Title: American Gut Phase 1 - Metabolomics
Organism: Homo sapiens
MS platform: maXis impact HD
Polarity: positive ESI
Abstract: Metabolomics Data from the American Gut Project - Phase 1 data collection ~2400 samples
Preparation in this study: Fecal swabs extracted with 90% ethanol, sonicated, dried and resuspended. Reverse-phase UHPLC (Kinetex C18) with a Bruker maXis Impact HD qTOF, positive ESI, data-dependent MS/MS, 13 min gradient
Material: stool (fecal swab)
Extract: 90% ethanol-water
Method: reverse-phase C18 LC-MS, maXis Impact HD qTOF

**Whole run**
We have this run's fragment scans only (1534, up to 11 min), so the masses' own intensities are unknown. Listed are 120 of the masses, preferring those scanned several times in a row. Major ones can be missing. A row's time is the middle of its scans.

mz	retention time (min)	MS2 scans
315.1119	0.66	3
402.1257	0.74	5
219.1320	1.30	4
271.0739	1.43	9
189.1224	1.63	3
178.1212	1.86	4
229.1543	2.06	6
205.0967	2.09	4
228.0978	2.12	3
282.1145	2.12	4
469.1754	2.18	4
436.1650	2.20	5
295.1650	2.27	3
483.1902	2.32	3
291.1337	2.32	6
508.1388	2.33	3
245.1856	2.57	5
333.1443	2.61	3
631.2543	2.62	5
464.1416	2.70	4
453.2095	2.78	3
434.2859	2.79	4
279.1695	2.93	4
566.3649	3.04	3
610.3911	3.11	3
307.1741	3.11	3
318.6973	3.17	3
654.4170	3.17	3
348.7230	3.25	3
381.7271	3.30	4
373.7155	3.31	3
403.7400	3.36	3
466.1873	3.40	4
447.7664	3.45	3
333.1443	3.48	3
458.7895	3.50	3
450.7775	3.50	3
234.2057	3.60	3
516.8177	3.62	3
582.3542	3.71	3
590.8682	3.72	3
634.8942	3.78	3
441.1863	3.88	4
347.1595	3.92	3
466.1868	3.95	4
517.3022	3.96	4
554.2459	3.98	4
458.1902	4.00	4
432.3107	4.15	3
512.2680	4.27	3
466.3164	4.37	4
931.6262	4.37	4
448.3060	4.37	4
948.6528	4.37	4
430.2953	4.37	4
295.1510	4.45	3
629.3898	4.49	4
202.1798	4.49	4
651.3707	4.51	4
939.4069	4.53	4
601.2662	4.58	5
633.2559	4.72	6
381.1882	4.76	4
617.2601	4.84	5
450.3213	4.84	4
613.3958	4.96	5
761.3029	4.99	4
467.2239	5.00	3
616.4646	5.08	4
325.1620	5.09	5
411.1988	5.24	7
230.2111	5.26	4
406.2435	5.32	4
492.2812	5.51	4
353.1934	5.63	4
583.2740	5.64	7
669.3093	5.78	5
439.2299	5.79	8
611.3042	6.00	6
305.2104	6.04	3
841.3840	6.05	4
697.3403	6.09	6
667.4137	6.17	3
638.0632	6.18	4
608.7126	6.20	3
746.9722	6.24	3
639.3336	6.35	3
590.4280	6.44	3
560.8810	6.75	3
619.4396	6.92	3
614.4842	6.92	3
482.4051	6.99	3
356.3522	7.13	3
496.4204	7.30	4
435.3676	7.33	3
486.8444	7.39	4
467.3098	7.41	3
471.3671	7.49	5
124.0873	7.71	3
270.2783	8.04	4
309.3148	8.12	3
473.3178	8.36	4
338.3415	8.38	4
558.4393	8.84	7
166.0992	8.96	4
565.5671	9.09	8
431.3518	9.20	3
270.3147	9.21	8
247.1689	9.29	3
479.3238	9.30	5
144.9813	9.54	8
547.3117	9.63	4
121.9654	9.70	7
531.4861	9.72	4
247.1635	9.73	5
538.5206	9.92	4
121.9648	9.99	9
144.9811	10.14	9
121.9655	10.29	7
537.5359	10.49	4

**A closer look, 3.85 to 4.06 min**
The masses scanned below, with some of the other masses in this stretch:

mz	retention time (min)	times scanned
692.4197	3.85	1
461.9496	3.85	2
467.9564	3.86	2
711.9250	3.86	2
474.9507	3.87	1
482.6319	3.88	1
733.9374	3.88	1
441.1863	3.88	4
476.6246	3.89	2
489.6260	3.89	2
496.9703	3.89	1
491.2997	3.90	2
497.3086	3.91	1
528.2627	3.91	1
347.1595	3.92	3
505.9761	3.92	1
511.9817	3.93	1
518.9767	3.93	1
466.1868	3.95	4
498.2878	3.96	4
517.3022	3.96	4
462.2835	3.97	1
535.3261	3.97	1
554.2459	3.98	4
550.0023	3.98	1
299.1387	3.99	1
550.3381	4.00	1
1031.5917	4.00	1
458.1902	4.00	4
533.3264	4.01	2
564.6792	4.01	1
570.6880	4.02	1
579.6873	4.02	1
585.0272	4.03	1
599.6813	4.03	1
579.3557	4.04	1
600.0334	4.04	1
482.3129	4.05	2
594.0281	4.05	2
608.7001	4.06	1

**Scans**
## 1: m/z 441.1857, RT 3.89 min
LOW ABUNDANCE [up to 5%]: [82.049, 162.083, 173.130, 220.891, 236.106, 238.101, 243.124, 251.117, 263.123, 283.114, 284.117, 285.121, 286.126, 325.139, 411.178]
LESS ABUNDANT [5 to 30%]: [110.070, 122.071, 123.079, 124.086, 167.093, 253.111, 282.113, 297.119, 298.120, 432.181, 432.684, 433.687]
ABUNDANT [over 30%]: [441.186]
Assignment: Fragments with one fitting formula: 110.070 C5H8N3+. Formula: undetermined. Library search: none.

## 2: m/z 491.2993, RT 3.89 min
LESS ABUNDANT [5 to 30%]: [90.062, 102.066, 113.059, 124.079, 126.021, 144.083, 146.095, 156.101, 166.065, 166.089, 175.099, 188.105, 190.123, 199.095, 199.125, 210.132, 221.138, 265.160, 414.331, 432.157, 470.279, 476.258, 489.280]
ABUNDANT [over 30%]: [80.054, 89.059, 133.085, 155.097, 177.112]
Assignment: Tentative composition C28H43O7+. Another ion of the same compound would help confirm this.

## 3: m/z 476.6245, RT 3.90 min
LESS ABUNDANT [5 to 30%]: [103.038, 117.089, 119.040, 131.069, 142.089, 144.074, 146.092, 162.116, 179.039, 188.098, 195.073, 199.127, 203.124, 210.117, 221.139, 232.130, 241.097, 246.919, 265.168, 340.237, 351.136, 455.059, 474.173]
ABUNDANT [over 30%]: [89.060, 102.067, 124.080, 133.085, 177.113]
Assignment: Fragments with one fitting formula: 103.038 C4H7O3+, 89.060 C4H9O2+. Formula: undetermined. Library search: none.

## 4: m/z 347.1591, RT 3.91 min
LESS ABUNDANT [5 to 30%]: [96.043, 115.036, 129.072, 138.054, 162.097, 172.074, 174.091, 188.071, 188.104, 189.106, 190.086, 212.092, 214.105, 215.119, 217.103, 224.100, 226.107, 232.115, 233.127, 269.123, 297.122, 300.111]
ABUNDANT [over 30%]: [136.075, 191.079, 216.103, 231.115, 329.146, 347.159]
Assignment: Composition C18H23N2O5+; not identified further. This scan alone may not settle the call.

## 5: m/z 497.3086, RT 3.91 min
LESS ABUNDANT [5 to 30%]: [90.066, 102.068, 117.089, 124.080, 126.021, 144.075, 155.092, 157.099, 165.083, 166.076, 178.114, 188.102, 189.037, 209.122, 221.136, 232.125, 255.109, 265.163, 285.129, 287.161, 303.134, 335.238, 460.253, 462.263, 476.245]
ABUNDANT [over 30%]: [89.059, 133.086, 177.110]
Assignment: Tentative composition C27H45O8+. This scan alone may not settle the call. Confidence 0.77.
Fragment ions: 232.125: C18H16+• | 265.163: C12H25O6+ | 335.238: C24H31O+

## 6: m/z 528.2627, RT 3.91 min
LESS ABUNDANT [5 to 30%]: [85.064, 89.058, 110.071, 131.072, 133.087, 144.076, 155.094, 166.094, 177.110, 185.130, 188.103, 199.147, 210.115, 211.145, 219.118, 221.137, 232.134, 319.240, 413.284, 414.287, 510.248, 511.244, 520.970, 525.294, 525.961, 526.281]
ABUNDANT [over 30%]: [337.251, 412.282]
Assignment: Tentative composition C26H42NO8S+. Confidence 0.58. Likely class: Steroids and steroid derivatives.
Fragment ions: 85.064: C5H9O+ | 199.147: C15H19+ | 210.115: C8H20NO3S+ | 219.118: C14H19S+ | 221.137: C10H21O5+ | 232.134: C14H18NO2+ | 319.240: C24H31+ | 337.251: C24H33O+ | 412.282: C23H40O6+• | 510.248: C26H40NO7S+ (loss of H2O)
Structure candidates, most likely first: CC(CCC(=O)NCC(=O)O)C1CCC2C3C(OS(=O)(=O)O)CC4CC(O)CCC4(C)C3CC(O)C12C as [M+H-H2O]+ 5% | CC(CCC(=O)NCC(=O)O)C1CCC2C3C(O)C=C4CC(OS(=O)(=O)O)CCC4(C)C3CCC12C as [M+H]+ 4% | CC(CCC(=O)NCC(=O)O)C1CCC2C3C(O)CC4CC(OS(=O)(=O)O)CCC4(C)C3C=CC12C as [M+H]+ (in silico) 4% | none of these 87%

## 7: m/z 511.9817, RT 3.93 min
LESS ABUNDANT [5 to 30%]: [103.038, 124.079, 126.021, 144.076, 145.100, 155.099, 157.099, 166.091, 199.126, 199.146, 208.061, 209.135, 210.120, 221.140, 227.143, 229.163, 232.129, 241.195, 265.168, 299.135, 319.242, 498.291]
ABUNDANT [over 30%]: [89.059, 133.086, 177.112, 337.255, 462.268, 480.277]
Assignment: Fragments with one fitting formula: 145.100 C11H13+, 133.086 C6H13O3+, 103.038 C4H7O3+, 89.059 C4H9O2+. Formula: undetermined. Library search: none.

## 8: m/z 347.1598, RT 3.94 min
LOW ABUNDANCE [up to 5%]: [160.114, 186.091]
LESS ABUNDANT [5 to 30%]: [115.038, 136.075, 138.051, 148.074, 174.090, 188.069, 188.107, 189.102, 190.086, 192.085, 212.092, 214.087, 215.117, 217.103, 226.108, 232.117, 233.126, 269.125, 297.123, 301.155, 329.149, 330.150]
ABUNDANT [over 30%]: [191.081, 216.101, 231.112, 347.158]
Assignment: Tentative composition C18H23N2O5+. Confidence 0.75.
Fragment ions: 136.075: C8H10NO+ | 148.074: C9H10NO+ | 174.090: C11H12NO+ | 186.091: C12H12NO+ | 188.107: C12H14NO+ | 189.102: C11H13N2O+ | 190.086: C11H12NO2+ | 191.081: C10H11N2O2+ | 212.092: C10H14NO4+ | 215.117: C13H15N2O+ | 216.101: C13H14NO2+ | 226.108: C11H16NO4+ | 231.112: C13H15N2O2+ | 297.123: C17H17N2O3+ | 301.155: C17H21N2O3+ (loss of CH2O2) | 329.149: C18H21N2O4+ (loss of H2O) | 347.158: C18H23N2O5+ precursor

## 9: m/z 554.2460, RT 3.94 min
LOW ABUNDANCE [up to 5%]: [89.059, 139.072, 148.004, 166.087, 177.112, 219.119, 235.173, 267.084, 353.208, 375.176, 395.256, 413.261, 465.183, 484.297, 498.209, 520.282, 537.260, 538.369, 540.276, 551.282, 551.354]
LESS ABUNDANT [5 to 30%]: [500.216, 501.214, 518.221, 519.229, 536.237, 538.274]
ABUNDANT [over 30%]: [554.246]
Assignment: Tentative composition C30H34F2N3O5+. Confidence 0.59.
Fragment ions: 219.119: C11H17F2O2+ | 498.209: C28H30F2NO5+ (loss of C2H4N2) | 500.216: C30H28F2N3O2+ (loss of 3 H2O) | 501.214: C30H30FN2O4+ | 518.221: C30H30F2N3O3+ (loss of 2 H2O) | 519.229: C30H32FN2O5+ (loss of H2FN) | 536.237: C30H32F2N3O4+ (loss of H2O) | 554.246: C30H34F2N3O5+ precursor

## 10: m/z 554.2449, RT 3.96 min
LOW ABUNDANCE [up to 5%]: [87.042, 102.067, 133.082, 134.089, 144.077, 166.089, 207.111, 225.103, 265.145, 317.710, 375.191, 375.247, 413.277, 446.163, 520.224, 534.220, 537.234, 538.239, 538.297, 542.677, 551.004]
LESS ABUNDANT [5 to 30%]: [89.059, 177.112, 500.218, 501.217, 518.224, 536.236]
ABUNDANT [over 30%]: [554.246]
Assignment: Neutral losses: H2O to 536.236, 2 H2O to 518.224. Fragments with one fitting formula: 89.059 C4H9O2+. Formula: undetermined. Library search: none.

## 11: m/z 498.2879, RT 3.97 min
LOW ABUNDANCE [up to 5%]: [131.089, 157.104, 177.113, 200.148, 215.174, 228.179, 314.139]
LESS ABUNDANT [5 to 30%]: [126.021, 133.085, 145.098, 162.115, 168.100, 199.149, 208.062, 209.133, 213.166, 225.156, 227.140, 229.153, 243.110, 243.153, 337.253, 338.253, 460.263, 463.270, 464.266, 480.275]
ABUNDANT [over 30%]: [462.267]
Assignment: Composition C26H44NO6S+; not identified further. Confidence 1.00. Likely class: Steroids and steroid derivatives.
Fragment ions: 131.089: C7H15S+ | 157.104: C9H17S+ | 200.148: C11H22NS+ | 209.133: C16H17+ | 213.166: C13H25S+ | 228.179: C13H26NS+ | 337.253: C24H33O+ | 338.253: C16H36NO6+ | 462.267: C26H40NO4S+ (loss of 2 H2O) | 480.275: C26H42NO5S+ (loss of H2O)

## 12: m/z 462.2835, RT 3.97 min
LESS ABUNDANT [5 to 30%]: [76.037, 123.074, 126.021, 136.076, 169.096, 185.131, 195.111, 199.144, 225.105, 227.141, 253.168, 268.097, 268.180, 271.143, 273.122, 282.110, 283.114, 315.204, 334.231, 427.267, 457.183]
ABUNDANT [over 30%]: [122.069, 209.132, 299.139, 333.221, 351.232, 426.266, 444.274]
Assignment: Tentative composition C26H40NO6+. Confidence 0.83. Likely class: Steroids and steroid derivatives.
Fragment ions: 136.076: C8H10NO+ | 185.131: C14H17+ | 209.132: C16H17+ | 253.168: C14H23NO3+• | 333.221: C24H29O+ | 351.232: C24H31O2+ | 426.266: C26H36NO4+ (loss of 2 H2O) | 444.274: C26H38NO5+ (loss of H2O)

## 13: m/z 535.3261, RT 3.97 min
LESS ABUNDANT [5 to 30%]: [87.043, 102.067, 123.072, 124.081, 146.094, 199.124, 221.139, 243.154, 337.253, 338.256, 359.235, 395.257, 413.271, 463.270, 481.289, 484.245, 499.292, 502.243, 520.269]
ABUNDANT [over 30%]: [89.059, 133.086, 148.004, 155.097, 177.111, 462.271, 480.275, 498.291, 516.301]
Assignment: Fragments with one fitting formula: 133.086 C6H13O3+, 89.059 C4H9O2+, 87.043 C4H7O2+. Formula: undetermined. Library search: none.

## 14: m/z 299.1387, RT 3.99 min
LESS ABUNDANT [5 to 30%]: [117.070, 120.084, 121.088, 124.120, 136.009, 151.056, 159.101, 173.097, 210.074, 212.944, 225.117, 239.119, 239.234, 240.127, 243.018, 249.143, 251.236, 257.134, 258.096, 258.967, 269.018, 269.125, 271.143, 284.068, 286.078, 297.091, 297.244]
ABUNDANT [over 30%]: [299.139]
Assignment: Tentative composition C17H19N2O3+.

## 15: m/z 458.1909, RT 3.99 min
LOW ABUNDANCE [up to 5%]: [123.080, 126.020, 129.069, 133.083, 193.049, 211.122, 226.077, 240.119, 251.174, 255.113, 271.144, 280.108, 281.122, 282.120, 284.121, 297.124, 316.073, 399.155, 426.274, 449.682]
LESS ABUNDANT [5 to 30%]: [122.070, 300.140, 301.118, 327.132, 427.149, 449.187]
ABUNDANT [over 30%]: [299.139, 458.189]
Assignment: Neutral losses: CH5N to 427.149, C8H13NO5 to 255.113. Fragments with one fitting formula: 122.070 C6H8N3+. Formula: undetermined. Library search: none.

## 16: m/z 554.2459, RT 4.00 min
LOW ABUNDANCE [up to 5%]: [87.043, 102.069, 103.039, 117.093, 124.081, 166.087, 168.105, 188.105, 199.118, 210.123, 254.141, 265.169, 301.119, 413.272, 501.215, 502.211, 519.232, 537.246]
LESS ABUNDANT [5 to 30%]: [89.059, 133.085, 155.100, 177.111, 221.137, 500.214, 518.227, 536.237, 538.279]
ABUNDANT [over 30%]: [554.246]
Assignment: Neutral losses: H2O to 536.237, 3 H2O to 500.214. Fragments with one fitting formula: 166.087 C9H12NO2+, 103.039 C4H7O3+, 89.059 C4H9O2+, 87.043 C4H7O2+. Ranked ion formulas (unconfirmed): C27H35F3N3O6+, score 0.11. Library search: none.

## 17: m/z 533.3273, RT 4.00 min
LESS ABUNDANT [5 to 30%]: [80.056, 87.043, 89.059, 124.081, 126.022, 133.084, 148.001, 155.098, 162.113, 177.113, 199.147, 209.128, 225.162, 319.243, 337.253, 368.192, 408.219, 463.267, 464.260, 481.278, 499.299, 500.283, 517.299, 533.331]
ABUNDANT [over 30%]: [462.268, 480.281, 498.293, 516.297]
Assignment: [M+NH4]+ of C26H45NO7S; probably Taurocholic acid, CC(CCC(=O)NCCS(=O)(=O)O)C1CCC2C3C(O)CC4CC(O)CCC4(C)C3CC(O)C12C or a near isomer. Confidence 0.75. Likely class: Steroids and steroid derivatives.
Fragment ions: 87.043: C4H7O2+ | 126.022: C2H8NO3S+ | 162.113: C7H16NO3+ | 199.147: C15H19+ | 209.128: C11H17N2O2+ | 462.268: C26H40NO4S+ | 516.297: C26H46NO7S+ (loss of NH3)
Structure candidates for C26H45NO7S [M+NH4]+, most likely first: Taurocholic acid, CC(CCC(=O)NCCS(=O)(=O)O)C1CCC2C3C(O)CC4CC(O)CCC4(C)C3CC(O)C12C 39% | CC(CCC(=O)NCCS(=O)(=O)O)C1CCC2C3(O)CCC4CC(O)CCC4(C)C3CC(O)C12C 9% | CC(CCC(=O)NCCS(=O)(=O)O)C1CCC2C3C(O)CC4CC(O)CCC4(C)C3(O)CCC12C 5% | CC1CC(O)CC2CC(O)C3C(CC(O)C4(C)C(C(C)CCC(=O)NCCS(=O)(=O)O)CCC34)C12 5% | CC(CCC(=O)NCCS(=O)(=O)O)C1C(O)CC2C3C(O)CC4CC(O)CCC4(C)C3CCC21C 4% | none of these 38%

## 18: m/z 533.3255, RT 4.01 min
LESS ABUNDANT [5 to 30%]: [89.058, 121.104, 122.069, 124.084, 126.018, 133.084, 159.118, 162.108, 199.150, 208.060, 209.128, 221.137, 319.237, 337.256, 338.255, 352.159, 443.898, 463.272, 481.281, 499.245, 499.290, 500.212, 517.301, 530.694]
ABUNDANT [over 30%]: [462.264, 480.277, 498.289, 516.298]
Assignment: [M+NH4]+ of C26H45NO7S; probably Taurocholic acid, CC(CCC(=O)NCCS(=O)(=O)O)C1CCC2C3C(O)CC4CC(O)CCC4(C)C3CC(O)C12C or a near isomer. Confidence 0.79. Likely class: Steroids and steroid derivatives.
Fragment ions: 126.018: C5H4NO3+ | 208.060: C10H10NO4+ | 209.128: C11H17N2O2+ | 319.237: C19H31N2O2+ | 463.272: C23H43O7S+ (loss of C3H6N2) | 480.277: C26H42NO5S+ (loss of 2 H2O + NH3) | 498.289: C26H44NO6S+ (loss of H2O + NH3) | 516.298: C26H46NO7S+ (loss of NH3)
Structure candidates for C26H45NO7S [M+NH4]+, most likely first: Taurocholic acid, CC(CCC(=O)NCCS(=O)(=O)O)C1CCC2C3C(O)CC4CC(O)CCC4(C)C3CC(O)C12C 41% | CC(CCC(=O)NCCS(=O)(=O)O)C1CCC2C3(O)CCC4CC(O)CCC4(C)C3CC(O)C12C 9% | CC(CCC(=O)NCCS(=O)(=O)O)C1CCC2C3C(O)CC4CC(O)CCC4(C)C3(O)CCC12C 5% | CC1CC(O)CC2CC(O)C3C(CC(O)C4(C)C(C(C)CCC(=O)NCCS(=O)(=O)O)CCC34)C12 5% | CC(CCC(=O)NCCS(=O)(=O)O)C1C(O)CC2C3C(O)CC4CC(O)CCC4(C)C3CCC21C 4% | none of these 36%

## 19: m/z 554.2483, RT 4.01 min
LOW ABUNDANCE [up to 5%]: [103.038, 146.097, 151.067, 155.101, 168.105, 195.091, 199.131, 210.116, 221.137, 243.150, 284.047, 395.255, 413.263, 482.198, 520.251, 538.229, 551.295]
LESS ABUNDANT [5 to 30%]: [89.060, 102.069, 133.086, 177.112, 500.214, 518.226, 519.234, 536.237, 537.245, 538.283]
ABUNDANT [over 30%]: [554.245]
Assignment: Neutral losses: H2O to 536.237, 2 H2O to 518.226, 3 H2O to 500.214. Fragments with one fitting formula: 146.097 C10H12N+, 103.038 C4H7O3+, 89.060 C4H9O2+. Ranked ion formulas (unconfirmed): C25H42NNaO9P+, score 0.31. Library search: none.

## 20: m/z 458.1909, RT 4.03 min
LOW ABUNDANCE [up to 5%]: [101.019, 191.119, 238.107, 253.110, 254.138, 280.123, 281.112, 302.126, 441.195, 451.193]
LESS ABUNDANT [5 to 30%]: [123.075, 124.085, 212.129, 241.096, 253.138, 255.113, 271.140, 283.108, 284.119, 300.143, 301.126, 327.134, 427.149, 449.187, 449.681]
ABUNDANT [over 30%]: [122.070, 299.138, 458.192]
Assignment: Neutral losses: CH5N to 427.149, C8H13NO5 to 255.113. Formula: undetermined. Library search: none.

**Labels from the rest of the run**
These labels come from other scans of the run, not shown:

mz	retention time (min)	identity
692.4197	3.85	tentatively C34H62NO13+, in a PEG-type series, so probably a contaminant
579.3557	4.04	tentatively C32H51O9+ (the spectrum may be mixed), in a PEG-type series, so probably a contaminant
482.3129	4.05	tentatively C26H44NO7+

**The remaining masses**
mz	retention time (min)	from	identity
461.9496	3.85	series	probably an ethoxylated polymer, in a series 44.026 Da apart in neutral mass
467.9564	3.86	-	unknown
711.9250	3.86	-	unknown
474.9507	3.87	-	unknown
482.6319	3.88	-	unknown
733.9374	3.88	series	probably an ethoxylated polymer, in a series 44.026 Da apart in neutral mass
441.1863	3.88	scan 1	unknown
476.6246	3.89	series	probably an ethoxylated polymer, in a series 44.026 Da apart in neutral mass
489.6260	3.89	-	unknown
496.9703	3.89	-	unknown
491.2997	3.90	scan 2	tentatively C28H43O7+, in a PEG-type series, so probably a contaminant
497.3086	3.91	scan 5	tentatively C27H45O8+
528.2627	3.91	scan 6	tentatively C26H42NO8S+
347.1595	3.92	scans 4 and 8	probably C18H23N2O5+
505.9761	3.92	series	probably an ethoxylated polymer, in a series 44.026 Da apart in neutral mass
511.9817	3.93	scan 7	unknown
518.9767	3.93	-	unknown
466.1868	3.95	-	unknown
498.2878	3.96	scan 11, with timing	probably [M+H-H2O]+ of the molecule that gives 533.3264 (likely Taurocholic acid or an isomer)
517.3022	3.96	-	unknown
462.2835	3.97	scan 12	tentatively C26H40NO6+
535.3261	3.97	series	probably an ethoxylated polymer, in a series 44.026 Da apart in neutral mass
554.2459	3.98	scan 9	tentatively C30H34F2N3O5+
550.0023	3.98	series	probably an ethoxylated polymer, in a series 44.026 Da apart in neutral mass
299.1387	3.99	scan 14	tentatively C17H19N2O3+
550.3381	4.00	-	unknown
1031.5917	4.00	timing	probably [2M+H]+ of the molecule that gives 533.3264 (likely Taurocholic acid or an isomer)
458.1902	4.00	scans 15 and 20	unknown
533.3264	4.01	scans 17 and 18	likely Taurocholic acid or an isomer, C26H45NO7S [M+NH4]+
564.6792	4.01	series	probably an ethoxylated polymer, in a series 44.026 Da apart in neutral mass
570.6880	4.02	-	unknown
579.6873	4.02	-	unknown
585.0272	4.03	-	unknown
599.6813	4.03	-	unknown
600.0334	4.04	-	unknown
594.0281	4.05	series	probably an ethoxylated polymer, in a series 44.026 Da apart in neutral mass
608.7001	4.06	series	probably an ethoxylated polymer, in a series 44.026 Da apart in neutral mass

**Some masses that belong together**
- At 4.01 min, 3 masses probably come from one molecule, likely Taurocholic acid or an isomer (C26H45NO7S): 533.3264 [M+NH4]+, 498.2878 [M+H-H2O]+ and 1031.5917 [2M+H]+.